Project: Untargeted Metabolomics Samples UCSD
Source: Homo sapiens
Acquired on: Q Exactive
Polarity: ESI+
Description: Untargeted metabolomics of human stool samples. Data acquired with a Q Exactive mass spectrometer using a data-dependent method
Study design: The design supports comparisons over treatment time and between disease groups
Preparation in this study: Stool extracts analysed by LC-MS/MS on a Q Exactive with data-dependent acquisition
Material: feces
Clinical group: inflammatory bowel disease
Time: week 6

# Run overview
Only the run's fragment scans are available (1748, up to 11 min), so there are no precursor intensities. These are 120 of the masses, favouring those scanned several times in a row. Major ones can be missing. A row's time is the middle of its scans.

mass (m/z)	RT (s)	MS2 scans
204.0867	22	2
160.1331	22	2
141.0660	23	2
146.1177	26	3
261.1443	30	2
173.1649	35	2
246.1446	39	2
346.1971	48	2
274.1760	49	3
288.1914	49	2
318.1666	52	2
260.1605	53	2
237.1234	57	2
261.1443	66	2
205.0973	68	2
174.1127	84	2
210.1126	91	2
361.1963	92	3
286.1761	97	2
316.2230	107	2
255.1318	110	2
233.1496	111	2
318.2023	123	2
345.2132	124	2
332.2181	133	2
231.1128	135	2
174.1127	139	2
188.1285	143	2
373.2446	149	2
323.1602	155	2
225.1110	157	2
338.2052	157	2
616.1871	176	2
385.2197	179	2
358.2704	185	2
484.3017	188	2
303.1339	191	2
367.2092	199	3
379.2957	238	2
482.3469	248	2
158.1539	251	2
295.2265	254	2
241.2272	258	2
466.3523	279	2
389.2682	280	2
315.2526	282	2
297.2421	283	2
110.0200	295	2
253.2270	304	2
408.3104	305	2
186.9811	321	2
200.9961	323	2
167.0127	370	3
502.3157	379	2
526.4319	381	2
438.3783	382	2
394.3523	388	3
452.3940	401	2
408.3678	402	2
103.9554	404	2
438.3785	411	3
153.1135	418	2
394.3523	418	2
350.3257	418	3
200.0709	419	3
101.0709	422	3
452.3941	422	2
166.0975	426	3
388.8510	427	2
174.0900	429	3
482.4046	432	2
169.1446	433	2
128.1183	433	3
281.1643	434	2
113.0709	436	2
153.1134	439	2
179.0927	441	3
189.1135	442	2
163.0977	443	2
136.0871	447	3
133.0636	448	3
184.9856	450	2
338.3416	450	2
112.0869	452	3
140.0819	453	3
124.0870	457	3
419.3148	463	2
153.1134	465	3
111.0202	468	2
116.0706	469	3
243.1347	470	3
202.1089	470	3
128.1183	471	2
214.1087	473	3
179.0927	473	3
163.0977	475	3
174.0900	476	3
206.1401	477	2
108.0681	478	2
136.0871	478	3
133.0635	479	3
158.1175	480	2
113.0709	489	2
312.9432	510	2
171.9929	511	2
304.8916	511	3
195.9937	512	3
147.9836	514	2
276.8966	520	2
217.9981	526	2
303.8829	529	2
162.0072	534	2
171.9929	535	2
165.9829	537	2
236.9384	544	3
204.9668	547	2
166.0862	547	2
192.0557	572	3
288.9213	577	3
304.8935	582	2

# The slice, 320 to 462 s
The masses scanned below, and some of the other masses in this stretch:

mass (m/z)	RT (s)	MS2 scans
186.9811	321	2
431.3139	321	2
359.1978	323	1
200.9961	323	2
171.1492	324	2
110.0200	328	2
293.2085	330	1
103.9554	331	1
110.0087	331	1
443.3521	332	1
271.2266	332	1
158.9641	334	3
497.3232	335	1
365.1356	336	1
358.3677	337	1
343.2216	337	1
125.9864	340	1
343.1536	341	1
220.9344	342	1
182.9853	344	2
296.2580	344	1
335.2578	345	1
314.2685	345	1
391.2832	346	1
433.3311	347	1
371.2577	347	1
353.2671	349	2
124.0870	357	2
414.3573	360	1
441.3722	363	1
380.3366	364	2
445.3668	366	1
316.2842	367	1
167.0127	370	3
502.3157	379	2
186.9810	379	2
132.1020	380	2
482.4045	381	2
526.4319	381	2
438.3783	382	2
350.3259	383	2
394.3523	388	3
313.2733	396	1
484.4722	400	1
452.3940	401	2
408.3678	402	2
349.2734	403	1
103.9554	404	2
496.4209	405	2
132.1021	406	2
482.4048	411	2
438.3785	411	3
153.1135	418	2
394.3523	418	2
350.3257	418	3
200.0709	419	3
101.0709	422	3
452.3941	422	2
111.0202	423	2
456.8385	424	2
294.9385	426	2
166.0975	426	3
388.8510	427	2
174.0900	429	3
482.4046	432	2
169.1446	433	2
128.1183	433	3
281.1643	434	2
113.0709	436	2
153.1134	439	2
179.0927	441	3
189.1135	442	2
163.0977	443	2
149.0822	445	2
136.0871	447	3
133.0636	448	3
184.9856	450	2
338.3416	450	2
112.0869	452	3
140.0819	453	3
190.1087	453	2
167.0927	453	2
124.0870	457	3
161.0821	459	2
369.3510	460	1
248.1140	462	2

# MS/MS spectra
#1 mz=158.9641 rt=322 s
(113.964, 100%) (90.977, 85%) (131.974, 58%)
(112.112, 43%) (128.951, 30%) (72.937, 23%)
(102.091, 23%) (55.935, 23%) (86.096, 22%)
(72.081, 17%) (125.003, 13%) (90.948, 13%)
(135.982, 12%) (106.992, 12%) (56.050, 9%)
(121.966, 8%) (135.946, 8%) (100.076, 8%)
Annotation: Likely salt cluster ion. Estimated probability 0.80.

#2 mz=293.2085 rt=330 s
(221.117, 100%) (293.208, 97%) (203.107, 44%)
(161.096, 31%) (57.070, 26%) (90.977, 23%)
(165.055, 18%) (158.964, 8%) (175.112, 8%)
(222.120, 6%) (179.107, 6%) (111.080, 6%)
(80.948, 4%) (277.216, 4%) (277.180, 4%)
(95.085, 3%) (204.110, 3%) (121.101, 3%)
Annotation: Low-mass fragments fit 111.080 C7H11O+, 57.070 C4H9+.

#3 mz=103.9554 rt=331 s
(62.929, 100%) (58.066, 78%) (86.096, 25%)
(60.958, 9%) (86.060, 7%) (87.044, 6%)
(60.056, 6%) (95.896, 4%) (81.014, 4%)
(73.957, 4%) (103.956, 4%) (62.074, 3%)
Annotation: Unassigned.

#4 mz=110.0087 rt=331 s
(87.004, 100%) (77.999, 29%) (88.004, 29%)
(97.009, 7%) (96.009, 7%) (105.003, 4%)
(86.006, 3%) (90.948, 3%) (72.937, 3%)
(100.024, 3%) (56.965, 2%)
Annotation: Probably not a sample metabolite as such: magnesium adduct ion, MgC3H4NO2+. Estimated probability 0.94.

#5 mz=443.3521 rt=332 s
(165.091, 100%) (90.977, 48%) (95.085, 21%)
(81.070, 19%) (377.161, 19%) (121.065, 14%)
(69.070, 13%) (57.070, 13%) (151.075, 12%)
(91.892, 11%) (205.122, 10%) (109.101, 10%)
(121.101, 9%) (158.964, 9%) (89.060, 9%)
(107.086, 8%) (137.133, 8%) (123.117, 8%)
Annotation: Ion C29H47O3+, likely [M+H]+ of C29H46O3; structure open. Estimated probability 0.77.
Fragment ions:
  57.070: C4H9+
  69.070: C5H9+
  81.070: C6H9+
  95.085: C7H11+
  107.086: C8H11+
  109.101: C8H13+
  121.065: C8H9O+
  121.101: C9H13+
  123.117: C9H15+
  137.133: C10H17+
  151.075: C9H11O2+
  165.091: C10H13O2+
  205.122: C13H17O2+
Ranked candidates for C29H46O3 [M+H]+:
  17% CC(C)=CCCC(C)=CCCC(C)=CCCC(C)(O)CCc1c(C)c(O)c(C)c(C)c1O
  5% CC(C)=CCCC(C)=CCCC(C)=CCCC(C)(O)CCc1c(C)c(C)c(O)c(O)c1C
  78% something else

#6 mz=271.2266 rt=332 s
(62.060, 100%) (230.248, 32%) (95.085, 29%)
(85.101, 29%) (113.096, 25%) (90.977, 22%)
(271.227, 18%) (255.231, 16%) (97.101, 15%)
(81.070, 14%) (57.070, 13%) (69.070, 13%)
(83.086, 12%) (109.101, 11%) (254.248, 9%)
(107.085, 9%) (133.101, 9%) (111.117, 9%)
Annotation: Ion C16H31O3+, likely [M+H]+ of C16H30O3; structure open.

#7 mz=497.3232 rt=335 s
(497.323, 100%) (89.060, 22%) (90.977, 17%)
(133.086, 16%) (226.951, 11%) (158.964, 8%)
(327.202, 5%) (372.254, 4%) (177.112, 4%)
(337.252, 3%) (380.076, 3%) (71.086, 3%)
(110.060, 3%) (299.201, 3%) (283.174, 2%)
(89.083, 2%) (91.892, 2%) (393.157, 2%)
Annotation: Ion formula probably C29H46NaO5+. This ion alone may not settle the call.

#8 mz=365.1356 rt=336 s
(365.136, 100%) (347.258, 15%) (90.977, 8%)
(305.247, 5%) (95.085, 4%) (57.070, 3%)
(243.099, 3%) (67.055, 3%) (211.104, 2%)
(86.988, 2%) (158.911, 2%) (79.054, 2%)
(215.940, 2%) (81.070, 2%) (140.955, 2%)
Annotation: Ion formula probably C20H22NaO5+. This scan alone may not settle the call.

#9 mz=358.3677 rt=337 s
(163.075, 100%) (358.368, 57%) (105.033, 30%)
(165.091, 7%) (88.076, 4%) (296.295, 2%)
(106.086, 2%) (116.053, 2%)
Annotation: The ion is C22H48NO2+.

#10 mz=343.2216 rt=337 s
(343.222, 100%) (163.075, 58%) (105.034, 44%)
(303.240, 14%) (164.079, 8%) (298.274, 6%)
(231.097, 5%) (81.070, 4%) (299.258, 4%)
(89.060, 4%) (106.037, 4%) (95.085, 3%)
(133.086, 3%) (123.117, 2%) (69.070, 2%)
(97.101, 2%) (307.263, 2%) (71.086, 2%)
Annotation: Low-mass fragments fit 89.060 C4H9O2+, 81.070 C6H9+. Tentative formulas, best first: C17H31N2O5+ 0.09.

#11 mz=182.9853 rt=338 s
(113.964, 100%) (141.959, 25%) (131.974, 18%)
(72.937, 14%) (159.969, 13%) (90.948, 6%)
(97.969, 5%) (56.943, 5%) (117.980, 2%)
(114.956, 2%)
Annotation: Likely inorganic or metal-containing ion. Estimated probability 0.80.

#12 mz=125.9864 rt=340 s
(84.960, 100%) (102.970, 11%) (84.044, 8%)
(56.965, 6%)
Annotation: Probably not a sample metabolite as such: calcium adduct ion, CaC3H4NO2+. Estimated probability 0.65.

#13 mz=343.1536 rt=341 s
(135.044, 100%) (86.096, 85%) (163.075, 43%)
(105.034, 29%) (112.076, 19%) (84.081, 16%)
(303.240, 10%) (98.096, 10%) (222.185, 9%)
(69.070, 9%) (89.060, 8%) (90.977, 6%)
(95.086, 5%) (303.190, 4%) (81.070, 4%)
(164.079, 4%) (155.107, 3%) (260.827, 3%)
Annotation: Low-mass fragments fit 112.076 C6H10NO+, 98.096 C6H12N+, 89.060 C4H9O2+, 86.096 C5H12N+, 84.081 C5H10N+, 69.070 C5H9+. Often a marker: 86.096 (leucine or isoleucine immonium), 84.081 (lysine or pipecolate immonium); isomers are possible.

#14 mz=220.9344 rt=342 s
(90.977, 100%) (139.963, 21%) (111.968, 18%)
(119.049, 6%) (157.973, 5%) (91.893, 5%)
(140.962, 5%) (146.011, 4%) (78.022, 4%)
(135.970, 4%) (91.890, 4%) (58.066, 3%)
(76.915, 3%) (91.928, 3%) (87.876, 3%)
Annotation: Likely inorganic or metal-containing ion. Estimated probability 0.80.

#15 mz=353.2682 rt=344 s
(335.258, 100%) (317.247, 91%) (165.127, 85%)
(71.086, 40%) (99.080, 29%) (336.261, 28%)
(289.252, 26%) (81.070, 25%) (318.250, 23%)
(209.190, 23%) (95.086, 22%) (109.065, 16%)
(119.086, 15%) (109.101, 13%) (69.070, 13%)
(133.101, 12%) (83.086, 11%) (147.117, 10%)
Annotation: Ion C21H37O4+, likely [M+H]+ of C21H36O4; structure open. Estimated probability 0.92.
Fragment ions:
  69.070: C5H9+
  71.086: C5H11+
  81.070: C6H9+
  83.086: C6H11+
  95.086: C7H11+
  99.080: C6H11O+
  109.065: C7H9O+
  109.101: C8H13+
  119.086: C9H11+
  133.101: C10H13+
  147.117: C11H15+
  165.127: C11H17O+
  209.190: C14H25O+
  289.252: C20H33O+
  317.247: C21H33O2+
  335.258: C21H35O3+

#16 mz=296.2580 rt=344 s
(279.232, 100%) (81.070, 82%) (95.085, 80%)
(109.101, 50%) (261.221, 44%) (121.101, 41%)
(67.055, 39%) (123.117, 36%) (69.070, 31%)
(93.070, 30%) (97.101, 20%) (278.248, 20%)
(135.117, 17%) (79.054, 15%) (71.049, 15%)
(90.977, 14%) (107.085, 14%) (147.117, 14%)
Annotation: The ion is C18H34NO2+. Estimated probability 0.99.
Fragment ions:
  67.055: C5H7+
  69.070: C5H9+
  71.049: C4H7O+
  79.054: C6H7+
  81.070: C6H9+
  93.070: C7H9+
  95.085: C7H11+
  97.101: C7H13+
  107.085: C8H11+
  109.101: C8H13+
  121.101: C9H13+
  123.117: C9H15+
  135.117: C10H15+
  147.117: C11H15+
  261.221: C18H29O+
  278.248: C18H32NO+
  279.232: C18H31O2+

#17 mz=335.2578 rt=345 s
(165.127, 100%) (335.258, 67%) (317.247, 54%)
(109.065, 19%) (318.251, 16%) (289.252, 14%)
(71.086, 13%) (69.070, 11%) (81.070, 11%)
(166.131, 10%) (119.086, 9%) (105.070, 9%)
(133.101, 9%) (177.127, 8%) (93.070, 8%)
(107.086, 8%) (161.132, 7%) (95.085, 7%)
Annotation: Elutes with scan 15, and the two masses fit one molecule, C21H36O4, as [M+H]+ there and [M+H-H2O]+ here. That would make the ion C21H35O3+.
Fragment ions:
  69.070: C5H9+
  71.086: C5H11+
  81.070: C6H9+
  93.070: C7H9+
  95.085: C7H11+
  105.070: C8H9+
  107.086: C8H11+
  109.065: C7H9O+
  119.086: C9H11+
  133.101: C10H13+
  161.132: C12H17+
  165.127: C11H17O+
  177.127: C12H17O+
  289.252: C20H33O+
  317.247: C21H33O2+
  335.258: C21H35O3+ precursor

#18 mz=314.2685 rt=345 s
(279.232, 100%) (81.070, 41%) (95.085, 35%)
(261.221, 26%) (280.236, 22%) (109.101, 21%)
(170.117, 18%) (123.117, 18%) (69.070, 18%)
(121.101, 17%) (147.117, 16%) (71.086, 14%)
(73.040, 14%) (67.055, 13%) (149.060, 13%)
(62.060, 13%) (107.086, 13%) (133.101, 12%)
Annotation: The ion is C18H36NO3+. Estimated probability 1.00.
Fragment ions:
  67.055: C5H7+
  69.070: C5H9+
  71.086: C5H11+
  81.070: C6H9+
  95.085: C7H11+
  107.086: C8H11+
  109.101: C8H13+
  121.101: C9H13+
  123.117: C9H15+
  133.101: C10H13+
  147.117: C11H15+
  170.117: C9H16NO2+
  261.221: C18H29O+
  279.232: C18H31O2+

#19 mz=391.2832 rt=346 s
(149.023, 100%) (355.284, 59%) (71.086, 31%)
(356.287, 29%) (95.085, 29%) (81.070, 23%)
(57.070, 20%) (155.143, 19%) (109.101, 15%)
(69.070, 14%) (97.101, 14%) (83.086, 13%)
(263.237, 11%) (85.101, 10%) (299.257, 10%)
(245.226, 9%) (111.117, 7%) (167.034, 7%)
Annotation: Ion C24H39O4+, likely [M+H]+ of C24H38O4; structure open. Estimated probability 0.76.
Fragment ions:
  57.070: C4H9+
  69.070: C5H9+
  71.086: C5H11+
  81.070: C6H9+
  83.086: C6H11+
  85.101: C6H13+
  95.085: C7H11+
  97.101: C7H13+
  109.101: C8H13+
  111.117: C8H15+
  149.023: C8H5O3+
  155.143: C10H19O+
  167.034: C8H7O4+
  245.226: C18H29+
  263.237: C18H31O+
  299.257: C18H35O3+

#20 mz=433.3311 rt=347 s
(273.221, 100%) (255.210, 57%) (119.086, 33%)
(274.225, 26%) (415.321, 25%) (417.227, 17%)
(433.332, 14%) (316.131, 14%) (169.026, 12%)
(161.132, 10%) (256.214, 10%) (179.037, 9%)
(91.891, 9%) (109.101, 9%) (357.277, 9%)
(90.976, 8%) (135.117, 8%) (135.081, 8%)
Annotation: Ion C27H45O4+, likely [M+H]+ of C27H44O4; structure open. Estimated probability 0.95.
Fragment ions:
  109.101: C8H13+
  119.086: C9H11+
  135.081: C9H11O+
  135.117: C10H15+
  161.132: C12H17+
  255.210: C19H27+
  273.221: C19H29O+
  415.321: C27H43O3+
  433.332: C27H45O4+ precursor

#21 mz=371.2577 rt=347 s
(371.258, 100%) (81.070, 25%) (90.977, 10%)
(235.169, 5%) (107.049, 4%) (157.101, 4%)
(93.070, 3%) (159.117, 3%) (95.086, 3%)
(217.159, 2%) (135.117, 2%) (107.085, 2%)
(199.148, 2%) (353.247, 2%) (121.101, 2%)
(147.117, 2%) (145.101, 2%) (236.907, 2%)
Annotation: The ion is C24H35O3+. Estimated probability 1.00. Class: Steroids and steroid derivatives. Possibly formed in the source.
Fragment ions:
  81.070: C6H9+
  93.070: C7H9+
  95.086: C7H11+
  107.049: C7H7O+
  107.085: C8H11+
  121.101: C9H13+
  135.117: C10H15+
  145.101: C11H13+
  147.117: C11H15+
  157.101: C12H13+
  159.117: C12H15+
  199.148: C15H19+
  217.159: C15H21O+
  235.169: C15H23O2+
  353.247: C24H33O2+
  371.258: C24H35O3+ precursor

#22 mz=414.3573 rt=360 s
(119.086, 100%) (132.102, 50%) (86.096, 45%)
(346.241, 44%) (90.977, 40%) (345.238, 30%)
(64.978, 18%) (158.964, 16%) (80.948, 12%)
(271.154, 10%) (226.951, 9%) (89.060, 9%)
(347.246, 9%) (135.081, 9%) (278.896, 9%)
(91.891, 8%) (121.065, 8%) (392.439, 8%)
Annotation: The ion is C24H48NO4+. Estimated probability 1.00. Class: Carboxylic acids and derivatives.
Fragment ions:
  86.096: C5H12N+
  119.086: C9H11+
  121.065: C8H9O+
  132.102: C6H14NO2+
  135.081: C9H11O+

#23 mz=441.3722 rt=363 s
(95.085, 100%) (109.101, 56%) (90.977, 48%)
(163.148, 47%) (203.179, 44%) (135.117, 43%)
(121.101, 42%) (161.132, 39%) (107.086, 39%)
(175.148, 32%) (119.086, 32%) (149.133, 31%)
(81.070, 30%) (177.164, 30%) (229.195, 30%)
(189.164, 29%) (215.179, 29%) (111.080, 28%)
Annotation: The ion is C30H49O2+. Estimated probability 1.00. Class: Prenol lipids.
Fragment ions:
  81.070: C6H9+
  95.085: C7H11+
  107.086: C8H11+
  109.101: C8H13+
  111.080: C7H11O+
  119.086: C9H11+
  121.101: C9H13+
  135.117: C10H15+
  149.133: C11H17+
  161.132: C12H17+
  163.148: C12H19+
  175.148: C13H19+
  177.164: C13H21+
  189.164: C14H21+
  203.179: C15H23+
  215.179: C16H23+
  229.195: C17H25+

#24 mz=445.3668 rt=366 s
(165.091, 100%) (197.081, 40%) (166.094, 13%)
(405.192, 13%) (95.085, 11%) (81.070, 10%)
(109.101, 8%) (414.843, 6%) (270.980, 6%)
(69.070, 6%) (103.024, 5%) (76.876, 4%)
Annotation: Ion formula probably C29H49O3+. Estimated probability 0.81.
Fragment ions:
  69.070: C5H9+
  81.070: C6H9+
  95.085: C7H11+
  109.101: C8H13+
  165.091: C10H13O2+

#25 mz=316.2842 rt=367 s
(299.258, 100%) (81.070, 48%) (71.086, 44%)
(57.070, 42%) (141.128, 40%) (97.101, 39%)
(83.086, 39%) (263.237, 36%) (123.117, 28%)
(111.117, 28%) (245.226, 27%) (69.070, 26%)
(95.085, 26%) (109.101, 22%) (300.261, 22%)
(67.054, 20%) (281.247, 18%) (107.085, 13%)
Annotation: Level 3: related to the [M+NH4]+ ion of Neodihydroprotolichesterinic acid, CC1C(=O)OC(CCCCCCCCCC(C)(C)C)C1C(=O)O, with -CO (-27.9949 Da). So [M+NH4]+ of C18H34O3. Treat the relationship as a lead only.
Fragment ions:
  57.070: C4H9+
  67.054: C5H7+
  69.070: C5H9+
  71.086: C5H11+
  81.070: C6H9+
  83.086: C6H11+
  95.085: C7H11+
  97.101: C7H13+
  107.085: C8H11+
  109.101: C8H13+
  111.117: C8H15+
  123.117: C9H15+
  245.226: C18H29+
  263.237: C18H31O+
  281.247: C18H33O2+
  299.258: C18H35O3+

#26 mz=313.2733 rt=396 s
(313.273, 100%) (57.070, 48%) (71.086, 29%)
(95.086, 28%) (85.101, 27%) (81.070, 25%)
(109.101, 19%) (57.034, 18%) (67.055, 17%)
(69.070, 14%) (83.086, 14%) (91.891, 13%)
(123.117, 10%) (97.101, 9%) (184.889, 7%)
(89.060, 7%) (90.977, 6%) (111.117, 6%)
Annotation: The ion is C19H37O3+. Estimated probability 1.00. Class: Glycerolipids.
Fragment ions:
  57.034: C3H5O+
  57.070: C4H9+
  67.055: C5H7+
  69.070: C5H9+
  71.086: C5H11+
  81.070: C6H9+
  83.086: C6H11+
  85.101: C6H13+
  95.086: C7H11+
  97.101: C7H13+
  109.101: C8H13+
  111.117: C8H15+
  123.117: C9H15+
  313.273: C19H37O3+ precursor

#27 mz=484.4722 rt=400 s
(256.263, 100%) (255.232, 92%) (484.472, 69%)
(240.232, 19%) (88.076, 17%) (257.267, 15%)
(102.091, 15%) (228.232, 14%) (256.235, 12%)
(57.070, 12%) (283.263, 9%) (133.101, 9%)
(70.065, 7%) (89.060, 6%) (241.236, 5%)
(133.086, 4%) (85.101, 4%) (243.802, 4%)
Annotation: Ion formula probably C30H62NO3+. Estimated probability 0.66.
Fragment ions:
  57.070: C4H9+
  70.065: C4H8N+
  85.101: C6H13+
  88.076: C4H10NO+
  102.091: C5H12NO+
  133.101: C10H13+
  228.232: C14H30NO+
  240.232: C15H30NO+
  255.232: C16H31O2+
  256.263: C16H34NO+
  283.263: C18H35O2+
  484.472: C30H62NO3+ precursor

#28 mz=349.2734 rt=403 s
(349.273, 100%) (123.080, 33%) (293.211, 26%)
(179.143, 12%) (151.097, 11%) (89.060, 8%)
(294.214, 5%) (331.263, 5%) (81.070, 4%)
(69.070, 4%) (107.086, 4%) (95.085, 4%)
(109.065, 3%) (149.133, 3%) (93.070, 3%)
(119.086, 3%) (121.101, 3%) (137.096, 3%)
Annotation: The ion is C22H37O3+. Estimated probability 0.99.
Fragment ions:
  69.070: C5H9+
  81.070: C6H9+
  93.070: C7H9+
  95.085: C7H11+
  107.086: C8H11+
  109.065: C7H9O+
  119.086: C9H11+
  121.101: C9H13+
  123.080: C8H11O+
  137.096: C9H13O+
  149.133: C11H17+
  179.143: C12H19O+
  293.211: C18H29O3+
  331.263: C22H35O2+
  349.273: C22H37O3+ precursor

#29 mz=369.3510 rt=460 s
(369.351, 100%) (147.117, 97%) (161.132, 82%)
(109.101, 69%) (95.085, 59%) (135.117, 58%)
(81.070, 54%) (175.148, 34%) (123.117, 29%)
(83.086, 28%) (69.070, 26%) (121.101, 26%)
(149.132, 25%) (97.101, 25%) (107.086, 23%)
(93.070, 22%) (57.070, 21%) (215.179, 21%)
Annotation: The ion is C27H45+. Estimated probability 1.00. Class: Steroids and steroid derivatives.
Fragment ions:
  57.070: C4H9+
  69.070: C5H9+
  81.070: C6H9+
  83.086: C6H11+
  93.070: C7H9+
  95.085: C7H11+
  97.101: C7H13+
  107.086: C8H11+
  109.101: C8H13+
  121.101: C9H13+
  123.117: C9H15+
  135.117: C10H15+
  147.117: C11H15+
  149.132: C11H17+
  161.132: C12H17+
  175.148: C13H19+
  215.179: C16H23+
  369.351: C27H45+ precursor

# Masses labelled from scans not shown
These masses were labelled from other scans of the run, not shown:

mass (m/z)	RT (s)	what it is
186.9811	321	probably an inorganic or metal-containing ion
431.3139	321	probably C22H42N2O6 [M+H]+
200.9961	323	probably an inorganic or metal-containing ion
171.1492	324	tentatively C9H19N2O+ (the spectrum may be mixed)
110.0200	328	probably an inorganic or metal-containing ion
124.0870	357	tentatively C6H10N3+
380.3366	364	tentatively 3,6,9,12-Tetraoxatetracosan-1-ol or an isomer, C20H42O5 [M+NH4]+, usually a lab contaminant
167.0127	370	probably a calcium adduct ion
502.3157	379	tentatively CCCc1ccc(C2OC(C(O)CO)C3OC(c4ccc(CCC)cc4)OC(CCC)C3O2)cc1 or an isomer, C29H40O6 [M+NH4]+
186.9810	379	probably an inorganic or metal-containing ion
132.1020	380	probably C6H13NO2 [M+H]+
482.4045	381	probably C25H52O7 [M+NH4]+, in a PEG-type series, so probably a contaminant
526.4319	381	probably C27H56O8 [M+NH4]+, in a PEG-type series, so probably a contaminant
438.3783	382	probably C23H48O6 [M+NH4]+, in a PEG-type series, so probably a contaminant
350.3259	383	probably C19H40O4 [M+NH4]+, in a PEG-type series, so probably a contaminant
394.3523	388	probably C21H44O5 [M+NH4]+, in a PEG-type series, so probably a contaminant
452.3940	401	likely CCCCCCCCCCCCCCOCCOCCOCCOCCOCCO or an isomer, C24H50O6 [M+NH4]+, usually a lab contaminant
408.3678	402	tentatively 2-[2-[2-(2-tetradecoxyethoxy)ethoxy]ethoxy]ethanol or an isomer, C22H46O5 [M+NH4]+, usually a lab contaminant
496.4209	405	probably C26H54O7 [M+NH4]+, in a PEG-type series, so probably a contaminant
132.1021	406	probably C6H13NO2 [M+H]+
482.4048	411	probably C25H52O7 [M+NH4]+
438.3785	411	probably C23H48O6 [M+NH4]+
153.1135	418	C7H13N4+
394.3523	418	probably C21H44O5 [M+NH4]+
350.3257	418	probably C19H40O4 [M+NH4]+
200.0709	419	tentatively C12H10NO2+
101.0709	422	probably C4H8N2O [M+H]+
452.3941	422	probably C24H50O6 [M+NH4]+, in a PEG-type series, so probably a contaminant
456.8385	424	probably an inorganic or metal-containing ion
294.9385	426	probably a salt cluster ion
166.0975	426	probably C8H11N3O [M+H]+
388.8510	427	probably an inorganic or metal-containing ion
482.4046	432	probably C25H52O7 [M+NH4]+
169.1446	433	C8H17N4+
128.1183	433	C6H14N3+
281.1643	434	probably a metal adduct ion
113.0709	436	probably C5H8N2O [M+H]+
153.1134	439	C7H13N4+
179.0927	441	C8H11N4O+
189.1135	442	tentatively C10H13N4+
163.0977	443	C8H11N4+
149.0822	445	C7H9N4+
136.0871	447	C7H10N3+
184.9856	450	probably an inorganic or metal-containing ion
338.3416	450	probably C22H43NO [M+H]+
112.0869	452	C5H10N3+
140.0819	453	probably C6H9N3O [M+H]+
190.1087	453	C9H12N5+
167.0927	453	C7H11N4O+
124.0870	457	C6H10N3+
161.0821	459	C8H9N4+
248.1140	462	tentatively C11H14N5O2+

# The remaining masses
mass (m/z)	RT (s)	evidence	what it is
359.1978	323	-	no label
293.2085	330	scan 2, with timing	probably [M+Na]+ of the molecule that gives 271.2266 (C16H30O3)
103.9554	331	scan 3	no label
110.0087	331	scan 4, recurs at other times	probably a magnesium adduct ion (perhaps background, or a peak's tail)
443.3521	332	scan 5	probably C29H46O3 [M+H]+
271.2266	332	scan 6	probably C16H30O3 [M+H]+
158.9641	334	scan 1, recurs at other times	probably a salt cluster ion (perhaps background, or a peak's tail)
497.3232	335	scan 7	tentatively C29H46NaO5+
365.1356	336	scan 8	tentatively C20H22NaO5+
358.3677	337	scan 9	probably C22H48NO2+
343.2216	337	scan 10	no label
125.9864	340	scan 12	probably a calcium adduct ion
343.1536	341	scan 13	no label
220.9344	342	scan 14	probably an inorganic or metal-containing ion
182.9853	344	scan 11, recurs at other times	probably an inorganic or metal-containing ion (perhaps background, or a peak's tail)
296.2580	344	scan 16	C18H34NO2+
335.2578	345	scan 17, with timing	probably [M+H-H2O]+ of the molecule that gives 353.2671 (C21H36O4)
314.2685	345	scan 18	C18H36NO3+
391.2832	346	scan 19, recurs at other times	probably C24H38O4 [M+H]+ (perhaps background, or a peak's tail)
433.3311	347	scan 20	probably C27H44O4 [M+H]+
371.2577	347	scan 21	C24H35O3+
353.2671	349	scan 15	probably C21H36O4 [M+H]+
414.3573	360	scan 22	C24H48NO4+
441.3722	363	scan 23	C30H49O2+
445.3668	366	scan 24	tentatively C29H49O3+
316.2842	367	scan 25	probably C18H34O3 [M+NH4]+
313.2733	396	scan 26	C19H37O3+
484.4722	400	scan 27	tentatively C30H62NO3+
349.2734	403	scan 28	C22H37O3+
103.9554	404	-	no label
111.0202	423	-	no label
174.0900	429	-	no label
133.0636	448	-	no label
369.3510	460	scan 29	C27H45+

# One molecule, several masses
- At 332 s, 2 masses probably come from one molecule, C16H30O3: 271.2266 [M+H]+ and 293.2085 [M+Na]+.
- At 349 s, 2 masses probably come from one molecule, C21H36O4: 353.2671 [M+H]+ and 335.2578 [M+H-H2O]+.